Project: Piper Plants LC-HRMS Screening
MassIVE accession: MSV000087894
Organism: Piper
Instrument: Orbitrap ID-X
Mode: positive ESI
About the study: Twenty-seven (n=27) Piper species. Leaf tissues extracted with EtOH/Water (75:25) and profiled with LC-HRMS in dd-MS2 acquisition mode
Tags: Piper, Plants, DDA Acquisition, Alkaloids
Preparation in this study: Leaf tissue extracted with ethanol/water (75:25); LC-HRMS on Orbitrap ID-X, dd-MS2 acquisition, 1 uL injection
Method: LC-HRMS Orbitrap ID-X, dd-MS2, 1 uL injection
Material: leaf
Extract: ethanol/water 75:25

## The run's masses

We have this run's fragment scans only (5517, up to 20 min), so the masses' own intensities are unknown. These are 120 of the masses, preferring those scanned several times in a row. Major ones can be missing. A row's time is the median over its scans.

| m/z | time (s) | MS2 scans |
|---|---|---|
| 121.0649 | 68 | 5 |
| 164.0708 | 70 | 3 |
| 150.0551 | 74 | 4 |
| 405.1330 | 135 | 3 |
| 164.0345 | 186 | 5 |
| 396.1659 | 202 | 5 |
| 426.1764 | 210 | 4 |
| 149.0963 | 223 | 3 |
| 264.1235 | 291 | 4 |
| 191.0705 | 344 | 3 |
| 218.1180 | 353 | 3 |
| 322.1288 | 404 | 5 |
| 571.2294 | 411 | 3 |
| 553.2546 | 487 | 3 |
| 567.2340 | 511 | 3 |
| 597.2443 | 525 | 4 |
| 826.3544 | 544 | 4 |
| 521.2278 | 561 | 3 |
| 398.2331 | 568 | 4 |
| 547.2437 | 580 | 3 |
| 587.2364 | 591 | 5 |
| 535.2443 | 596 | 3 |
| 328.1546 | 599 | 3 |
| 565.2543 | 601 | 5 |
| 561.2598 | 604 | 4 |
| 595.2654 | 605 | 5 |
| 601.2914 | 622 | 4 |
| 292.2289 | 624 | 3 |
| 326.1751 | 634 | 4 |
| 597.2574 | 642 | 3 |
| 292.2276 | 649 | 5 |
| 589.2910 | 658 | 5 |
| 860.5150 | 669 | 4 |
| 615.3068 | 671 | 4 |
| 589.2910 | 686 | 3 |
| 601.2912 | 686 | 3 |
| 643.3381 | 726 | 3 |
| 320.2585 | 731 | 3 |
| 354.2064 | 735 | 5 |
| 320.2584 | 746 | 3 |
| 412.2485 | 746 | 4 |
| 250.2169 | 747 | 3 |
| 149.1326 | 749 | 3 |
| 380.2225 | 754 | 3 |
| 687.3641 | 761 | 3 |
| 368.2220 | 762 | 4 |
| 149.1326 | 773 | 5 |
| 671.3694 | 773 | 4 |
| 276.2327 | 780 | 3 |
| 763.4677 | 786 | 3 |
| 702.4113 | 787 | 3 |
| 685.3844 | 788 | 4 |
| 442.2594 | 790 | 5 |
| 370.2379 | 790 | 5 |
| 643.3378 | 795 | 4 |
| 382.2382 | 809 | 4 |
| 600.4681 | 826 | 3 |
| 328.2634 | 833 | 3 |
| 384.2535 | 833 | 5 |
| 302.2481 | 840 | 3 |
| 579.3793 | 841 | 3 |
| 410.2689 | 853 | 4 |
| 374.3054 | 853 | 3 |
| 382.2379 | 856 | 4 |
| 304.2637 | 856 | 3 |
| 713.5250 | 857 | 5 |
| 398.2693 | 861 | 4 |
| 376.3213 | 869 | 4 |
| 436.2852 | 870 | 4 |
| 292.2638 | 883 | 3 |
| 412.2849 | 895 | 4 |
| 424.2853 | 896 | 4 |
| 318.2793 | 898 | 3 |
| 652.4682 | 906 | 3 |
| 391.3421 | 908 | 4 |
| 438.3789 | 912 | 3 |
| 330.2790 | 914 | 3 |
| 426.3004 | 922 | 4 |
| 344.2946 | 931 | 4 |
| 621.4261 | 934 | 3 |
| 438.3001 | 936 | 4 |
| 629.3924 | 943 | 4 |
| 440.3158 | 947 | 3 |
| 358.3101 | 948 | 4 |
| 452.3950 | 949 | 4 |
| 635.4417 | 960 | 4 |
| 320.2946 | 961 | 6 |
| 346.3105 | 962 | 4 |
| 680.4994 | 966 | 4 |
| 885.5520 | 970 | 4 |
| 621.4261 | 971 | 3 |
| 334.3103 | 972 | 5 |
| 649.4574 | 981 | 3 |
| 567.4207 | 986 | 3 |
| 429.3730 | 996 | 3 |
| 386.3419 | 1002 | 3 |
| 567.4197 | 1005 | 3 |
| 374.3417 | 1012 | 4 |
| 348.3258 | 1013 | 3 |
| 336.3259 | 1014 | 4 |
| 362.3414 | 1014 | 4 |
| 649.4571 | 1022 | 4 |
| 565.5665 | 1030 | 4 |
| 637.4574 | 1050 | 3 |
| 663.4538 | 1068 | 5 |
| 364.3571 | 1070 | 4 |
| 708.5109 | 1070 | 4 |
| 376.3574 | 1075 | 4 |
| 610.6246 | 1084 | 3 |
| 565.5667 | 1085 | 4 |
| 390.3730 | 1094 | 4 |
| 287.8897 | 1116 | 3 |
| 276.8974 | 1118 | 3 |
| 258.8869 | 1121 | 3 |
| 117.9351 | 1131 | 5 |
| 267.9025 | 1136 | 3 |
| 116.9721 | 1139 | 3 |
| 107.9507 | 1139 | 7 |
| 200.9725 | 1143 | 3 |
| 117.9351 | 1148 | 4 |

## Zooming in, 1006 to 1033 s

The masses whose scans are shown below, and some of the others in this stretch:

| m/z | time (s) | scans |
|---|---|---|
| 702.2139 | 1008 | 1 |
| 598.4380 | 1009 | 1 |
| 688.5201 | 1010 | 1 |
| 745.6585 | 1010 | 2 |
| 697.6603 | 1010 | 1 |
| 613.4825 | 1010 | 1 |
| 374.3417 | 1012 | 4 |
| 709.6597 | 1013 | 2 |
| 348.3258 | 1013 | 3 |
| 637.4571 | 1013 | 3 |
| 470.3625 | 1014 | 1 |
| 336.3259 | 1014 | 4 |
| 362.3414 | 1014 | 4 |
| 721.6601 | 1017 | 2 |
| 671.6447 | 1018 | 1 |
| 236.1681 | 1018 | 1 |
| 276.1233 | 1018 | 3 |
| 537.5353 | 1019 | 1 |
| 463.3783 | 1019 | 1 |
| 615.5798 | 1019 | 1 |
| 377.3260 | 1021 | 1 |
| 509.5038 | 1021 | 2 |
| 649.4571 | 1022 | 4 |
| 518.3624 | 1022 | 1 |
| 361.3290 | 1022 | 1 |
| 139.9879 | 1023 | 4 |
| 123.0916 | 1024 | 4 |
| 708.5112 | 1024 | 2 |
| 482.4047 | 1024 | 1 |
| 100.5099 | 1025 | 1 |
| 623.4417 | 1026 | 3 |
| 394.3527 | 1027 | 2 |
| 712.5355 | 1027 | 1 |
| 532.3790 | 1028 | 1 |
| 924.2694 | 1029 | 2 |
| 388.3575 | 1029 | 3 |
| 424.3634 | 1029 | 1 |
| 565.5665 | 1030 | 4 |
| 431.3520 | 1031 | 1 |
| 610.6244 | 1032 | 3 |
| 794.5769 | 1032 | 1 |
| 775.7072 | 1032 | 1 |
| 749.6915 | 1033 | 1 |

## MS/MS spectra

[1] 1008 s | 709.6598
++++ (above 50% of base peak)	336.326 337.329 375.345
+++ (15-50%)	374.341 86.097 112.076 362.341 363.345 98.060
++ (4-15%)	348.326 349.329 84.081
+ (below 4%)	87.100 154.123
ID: Small ions: 112.076 C6H10NO+, 98.060 C5H8NO+, 86.097 C5H12N+, 84.081 C5H10N+. Often a marker: 86.097 (leucine or isoleucine immonium); isomers are possible.

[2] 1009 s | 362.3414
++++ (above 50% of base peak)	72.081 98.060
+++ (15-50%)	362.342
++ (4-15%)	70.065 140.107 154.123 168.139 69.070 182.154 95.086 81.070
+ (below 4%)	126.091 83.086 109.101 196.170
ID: A weak lead: FA 20:2 amide of pyrrolidine, C24H43NO, [M+H]+. (p = 0.68).
Fragment ions: 69.070 = C5H9+; 70.065 = C4H8N+; 72.081 = C4H10N+; 81.070 = C6H9+; 95.086 = C7H11+; 98.060 = C5H8NO+; 140.107 = C8H14NO+; 154.123 = C9H16NO+; 168.139 = C10H18NO+; 182.154 = C11H20NO+; 362.342 = C24H44NO+ precursor

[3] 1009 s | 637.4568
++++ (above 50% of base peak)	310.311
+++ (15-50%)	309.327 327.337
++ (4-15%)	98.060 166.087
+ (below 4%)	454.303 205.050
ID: Tentative composition C39H61N2O5+. This scan alone may not settle the call. (p = 0.73).
Fragment ions: 98.060 = C5H8NO+; 166.087 = C9H12NO2+; 309.327 = C20H41N2+; 310.311 = C20H40NO+; 327.337 = C20H43N2O+

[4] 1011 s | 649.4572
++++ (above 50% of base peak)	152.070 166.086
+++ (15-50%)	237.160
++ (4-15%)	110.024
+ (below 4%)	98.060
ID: Small ions: 152.070 C8H10NO2+, 110.024 C5H4NO2+. Ranked ion formulas (unconfirmed): C40H61N2O5+ 0.13; C33H66N2O8P+ 0.10.

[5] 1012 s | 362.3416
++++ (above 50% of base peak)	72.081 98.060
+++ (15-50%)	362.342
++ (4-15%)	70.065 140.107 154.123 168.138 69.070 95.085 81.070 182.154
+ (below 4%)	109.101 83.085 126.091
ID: A weak lead: FA 20:2 amide of pyrrolidine, C24H43NO, [M+H]+. (p = 0.68).
Fragment ions: 69.070 = C5H9+; 70.065 = C4H8N+; 72.081 = C4H10N+; 81.070 = C6H9+; 95.085 = C7H11+; 98.060 = C5H8NO+; 140.107 = C8H14NO+; 154.123 = C9H16NO+; 168.138 = C10H18NO+; 182.154 = C11H20NO+; 362.342 = C24H44NO+ precursor

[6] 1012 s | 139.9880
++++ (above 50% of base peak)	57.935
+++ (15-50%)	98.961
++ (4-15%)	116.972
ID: Reads as inorganic or metal-containing ion. (p = 0.80)

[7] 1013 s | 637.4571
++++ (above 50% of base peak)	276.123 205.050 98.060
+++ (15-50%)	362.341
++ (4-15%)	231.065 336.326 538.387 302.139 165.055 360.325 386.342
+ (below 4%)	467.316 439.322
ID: Tentative composition C39H61N2O5+. This scan alone may not settle the call. (p = 0.78).
Fragment ions: 98.060 = C5H8NO+; 165.055 = C9H9O3+; 205.050 = C11H9O4+; 231.065 = C13H11O4+; 276.123 = C15H18NO4+; 302.139 = C17H20NO4+; 336.326 = C22H42NO+; 360.325 = C24H42NO+; 362.341 = C24H44NO+; 386.342 = C26H44NO+; 538.387 = C34H52NO4+ loss of C5H9NO

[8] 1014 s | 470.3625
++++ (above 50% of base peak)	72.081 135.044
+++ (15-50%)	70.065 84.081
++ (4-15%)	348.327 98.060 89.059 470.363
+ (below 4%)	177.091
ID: Ranked ion formulas (unconfirmed): C30H48NO3+ 0.82. Assuming C30H48NO3+: fragment formulas: 348.327 C23H42NO+, 135.044 C8H7O2+, 98.060 C5H8NO+, 84.081 C5H10N+, 72.081 C4H10N+, 70.065 C4H8N+.

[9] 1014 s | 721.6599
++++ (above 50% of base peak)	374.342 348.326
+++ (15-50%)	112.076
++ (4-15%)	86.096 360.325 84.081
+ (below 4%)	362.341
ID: Ranked ion formulas (unconfirmed): C48H85N2O2+ 0.66. Assuming C48H85N2O2+: assigned product ions: 374.342 C25H44NO+, 360.325 C24H42NO+, 348.326 C23H42NO+, 112.076 C6H10NO+, 86.096 C5H12N+, 84.081 C5H10N+.

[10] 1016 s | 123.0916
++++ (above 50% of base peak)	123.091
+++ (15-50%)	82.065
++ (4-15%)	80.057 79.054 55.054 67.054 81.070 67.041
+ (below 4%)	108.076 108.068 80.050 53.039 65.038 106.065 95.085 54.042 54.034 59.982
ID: Small ions: 82.065 C5H8N+, 81.070 C6H9+, 80.050 C5H6N+, 79.054 C6H7+, 67.054 C5H7+, 55.054 C4H7+, 53.039 C4H5+.

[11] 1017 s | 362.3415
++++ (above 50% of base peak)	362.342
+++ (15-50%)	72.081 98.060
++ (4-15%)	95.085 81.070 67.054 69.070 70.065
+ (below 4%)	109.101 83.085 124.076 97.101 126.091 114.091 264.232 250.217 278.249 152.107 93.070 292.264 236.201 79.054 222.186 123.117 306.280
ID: A weak lead: FA 20:2 amide of pyrrolidine, C24H43NO, [M+H]+. (p = 0.67).
Fragment ions: 67.054 = C5H7+; 69.070 = C5H9+; 70.065 = C4H8N+; 72.081 = C4H10N+; 81.070 = C6H9+; 83.085 = C6H11+; 95.085 = C7H11+; 97.101 = C7H13+; 98.060 = C5H8NO+; 109.101 = C8H13+; 114.091 = C6H12NO+; 124.076 = C7H10NO+; 126.091 = C7H12NO+; 152.107 = C9H14NO+; 250.217 = C16H28NO+; 264.232 = C17H30NO+ loss of C7H14; 278.249 = C18H32NO+ loss of C6H12; 362.342 = C24H44NO+ precursor

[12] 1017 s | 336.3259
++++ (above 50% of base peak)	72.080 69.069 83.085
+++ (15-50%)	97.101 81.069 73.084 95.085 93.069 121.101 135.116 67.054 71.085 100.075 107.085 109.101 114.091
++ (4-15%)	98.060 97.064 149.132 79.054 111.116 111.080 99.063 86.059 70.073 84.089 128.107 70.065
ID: The ion is C22H42NO+. (p = 0.92). Likely class: Pyrrolidines. This scan alone may not settle the call.
Fragment ions: 67.054 = C5H7+; 69.069 = C5H9+; 70.065 = C4H8N+; 71.085 = C5H11+; 72.080 = C4H10N+; 79.054 = C6H7+; 81.069 = C6H9+; 83.085 = C6H11+; 86.059 = C4H8NO+; 93.069 = C7H9+; 95.085 = C7H11+; 97.064 = C6H9O+; 97.101 = C7H13+; 98.060 = C5H8NO+; 100.075 = C5H10NO+; 107.085 = C8H11+; 109.101 = C8H13+; 111.080 = C7H11O+; 111.116 = C8H15+; 114.091 = C6H12NO+; 121.101 = C9H13+; 128.107 = C7H14NO+; 135.116 = C10H15+; 149.132 = C11H17+

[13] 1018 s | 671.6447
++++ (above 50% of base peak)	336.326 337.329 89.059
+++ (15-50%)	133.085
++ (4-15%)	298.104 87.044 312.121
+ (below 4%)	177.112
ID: Tentative composition C44H83N2O2+. This ion alone may not settle the call. (p = 0.59).
Fragment ions: 87.044 = C4H7O2+; 336.326 = C22H42NO+

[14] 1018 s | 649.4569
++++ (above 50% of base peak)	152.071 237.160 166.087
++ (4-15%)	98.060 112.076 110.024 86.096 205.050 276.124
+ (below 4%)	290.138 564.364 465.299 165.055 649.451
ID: Small ions: 166.087 C9H12NO2+, 152.071 C8H10NO2+, 112.076 C6H10NO+, 110.024 C5H4NO2+, 98.060 C5H8NO+, 86.096 C5H12N+. Ranked ion formulas (unconfirmed): C33H66N2O8P+ 0.08.

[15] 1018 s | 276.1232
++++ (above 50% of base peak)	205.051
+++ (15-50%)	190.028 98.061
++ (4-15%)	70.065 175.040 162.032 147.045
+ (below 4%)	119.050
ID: Ion C15H18NO4+, likely [M+H]+ of C15H17NO4; structure open.

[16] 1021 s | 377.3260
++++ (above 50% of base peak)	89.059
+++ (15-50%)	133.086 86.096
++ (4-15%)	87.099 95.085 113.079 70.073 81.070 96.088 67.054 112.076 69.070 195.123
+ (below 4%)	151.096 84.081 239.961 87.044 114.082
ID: Small ions: 133.086 C6H13O3+, 95.085 C7H11+, 89.059 C4H9O2+, 86.096 C5H12N+, 81.070 C6H9+, 67.054 C5H7+. Often a marker: 133.086 (polyethylene glycol unit), 89.059 (polyethylene glycol unit), 86.096 (leucine or isoleucine immonium); isomers are possible.

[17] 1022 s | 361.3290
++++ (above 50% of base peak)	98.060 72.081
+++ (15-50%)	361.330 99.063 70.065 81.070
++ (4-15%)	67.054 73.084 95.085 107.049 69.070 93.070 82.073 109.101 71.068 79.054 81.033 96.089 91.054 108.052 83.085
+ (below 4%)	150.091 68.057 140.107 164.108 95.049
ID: A weak lead: FA 20:3 amide of pyrrolidine, C24H41NO, [M+H]+. The selected precursor is its M+1 isotope peak. (p = 0.59)

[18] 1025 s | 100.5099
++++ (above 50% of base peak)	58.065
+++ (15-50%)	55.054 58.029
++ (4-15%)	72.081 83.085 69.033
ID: No confident match or formula.

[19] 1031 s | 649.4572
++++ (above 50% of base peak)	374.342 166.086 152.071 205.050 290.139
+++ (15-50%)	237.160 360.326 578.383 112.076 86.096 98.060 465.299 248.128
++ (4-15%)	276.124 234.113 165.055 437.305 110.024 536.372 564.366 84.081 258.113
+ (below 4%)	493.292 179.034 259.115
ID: Small ions: 166.086 C9H12NO2+, 152.071 C8H10NO2+, 112.076 C6H10NO+, 110.024 C5H4NO2+, 98.060 C5H8NO+, 86.096 C5H12N+. Often a marker: 86.096 (leucine or isoleucine immonium); isomers are possible. Ranked ion formulas (unconfirmed): C40H61N2O5+ 0.11.

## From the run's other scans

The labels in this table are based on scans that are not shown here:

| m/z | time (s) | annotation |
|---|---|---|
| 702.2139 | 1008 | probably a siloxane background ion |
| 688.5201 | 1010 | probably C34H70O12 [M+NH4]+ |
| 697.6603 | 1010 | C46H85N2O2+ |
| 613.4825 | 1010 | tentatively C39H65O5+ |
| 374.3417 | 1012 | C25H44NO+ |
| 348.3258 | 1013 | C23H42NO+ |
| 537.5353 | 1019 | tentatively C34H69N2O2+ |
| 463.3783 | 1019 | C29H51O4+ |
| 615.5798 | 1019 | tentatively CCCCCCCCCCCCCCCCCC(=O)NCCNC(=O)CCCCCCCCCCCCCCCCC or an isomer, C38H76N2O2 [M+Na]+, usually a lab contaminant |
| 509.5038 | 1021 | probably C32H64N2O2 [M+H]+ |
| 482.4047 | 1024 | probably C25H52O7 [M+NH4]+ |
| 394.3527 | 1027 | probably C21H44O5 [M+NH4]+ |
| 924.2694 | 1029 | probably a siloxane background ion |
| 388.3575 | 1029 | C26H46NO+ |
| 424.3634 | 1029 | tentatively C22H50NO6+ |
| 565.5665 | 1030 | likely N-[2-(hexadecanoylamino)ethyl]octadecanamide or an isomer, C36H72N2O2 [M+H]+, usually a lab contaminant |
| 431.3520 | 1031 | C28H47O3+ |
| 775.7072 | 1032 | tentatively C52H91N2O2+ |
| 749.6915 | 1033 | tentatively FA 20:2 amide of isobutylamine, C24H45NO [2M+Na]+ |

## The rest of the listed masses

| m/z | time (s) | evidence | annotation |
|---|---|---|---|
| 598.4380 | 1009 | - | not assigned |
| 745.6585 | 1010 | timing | probably [2M+Na]+ of the molecule that gives 362.3414 (tentatively FA 20:2 amide of pyrrolidine) |
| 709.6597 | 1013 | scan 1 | not assigned |
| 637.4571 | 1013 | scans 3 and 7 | tentatively C39H61N2O5+ |
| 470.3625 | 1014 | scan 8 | not assigned |
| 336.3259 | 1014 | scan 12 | probably C22H42NO+ |
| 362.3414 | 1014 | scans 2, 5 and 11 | tentatively FA 20:2 amide of pyrrolidine, C24H43NO [M+H]+ |
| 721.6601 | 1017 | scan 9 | not assigned |
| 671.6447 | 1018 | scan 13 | tentatively C44H83N2O2+ |
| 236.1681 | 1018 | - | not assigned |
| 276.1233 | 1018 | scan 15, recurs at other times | probably C15H17NO4 [M+H]+ (perhaps background, or a peak's tail) |
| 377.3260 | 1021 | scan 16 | not assigned |
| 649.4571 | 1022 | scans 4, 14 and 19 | not assigned |
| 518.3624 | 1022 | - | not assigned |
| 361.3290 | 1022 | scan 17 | perhaps an isotope peak of C24H42NO+ |
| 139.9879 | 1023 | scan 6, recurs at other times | probably an inorganic or metal-containing ion (perhaps background, or a peak's tail) |
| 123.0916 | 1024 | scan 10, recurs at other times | not assigned (perhaps background, or a peak's tail) |
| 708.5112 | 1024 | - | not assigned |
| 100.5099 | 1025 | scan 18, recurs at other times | not assigned (perhaps background, or a peak's tail) |
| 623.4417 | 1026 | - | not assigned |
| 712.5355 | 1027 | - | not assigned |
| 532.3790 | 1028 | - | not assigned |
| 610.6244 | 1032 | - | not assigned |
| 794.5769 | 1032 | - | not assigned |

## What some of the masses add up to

- At 1014 s, 2 masses probably come from one molecule, tentatively FA 20:2 amide of pyrrolidine (C24H43NO): 362.3414 [M+H]+ and 745.6585 [2M+Na]+.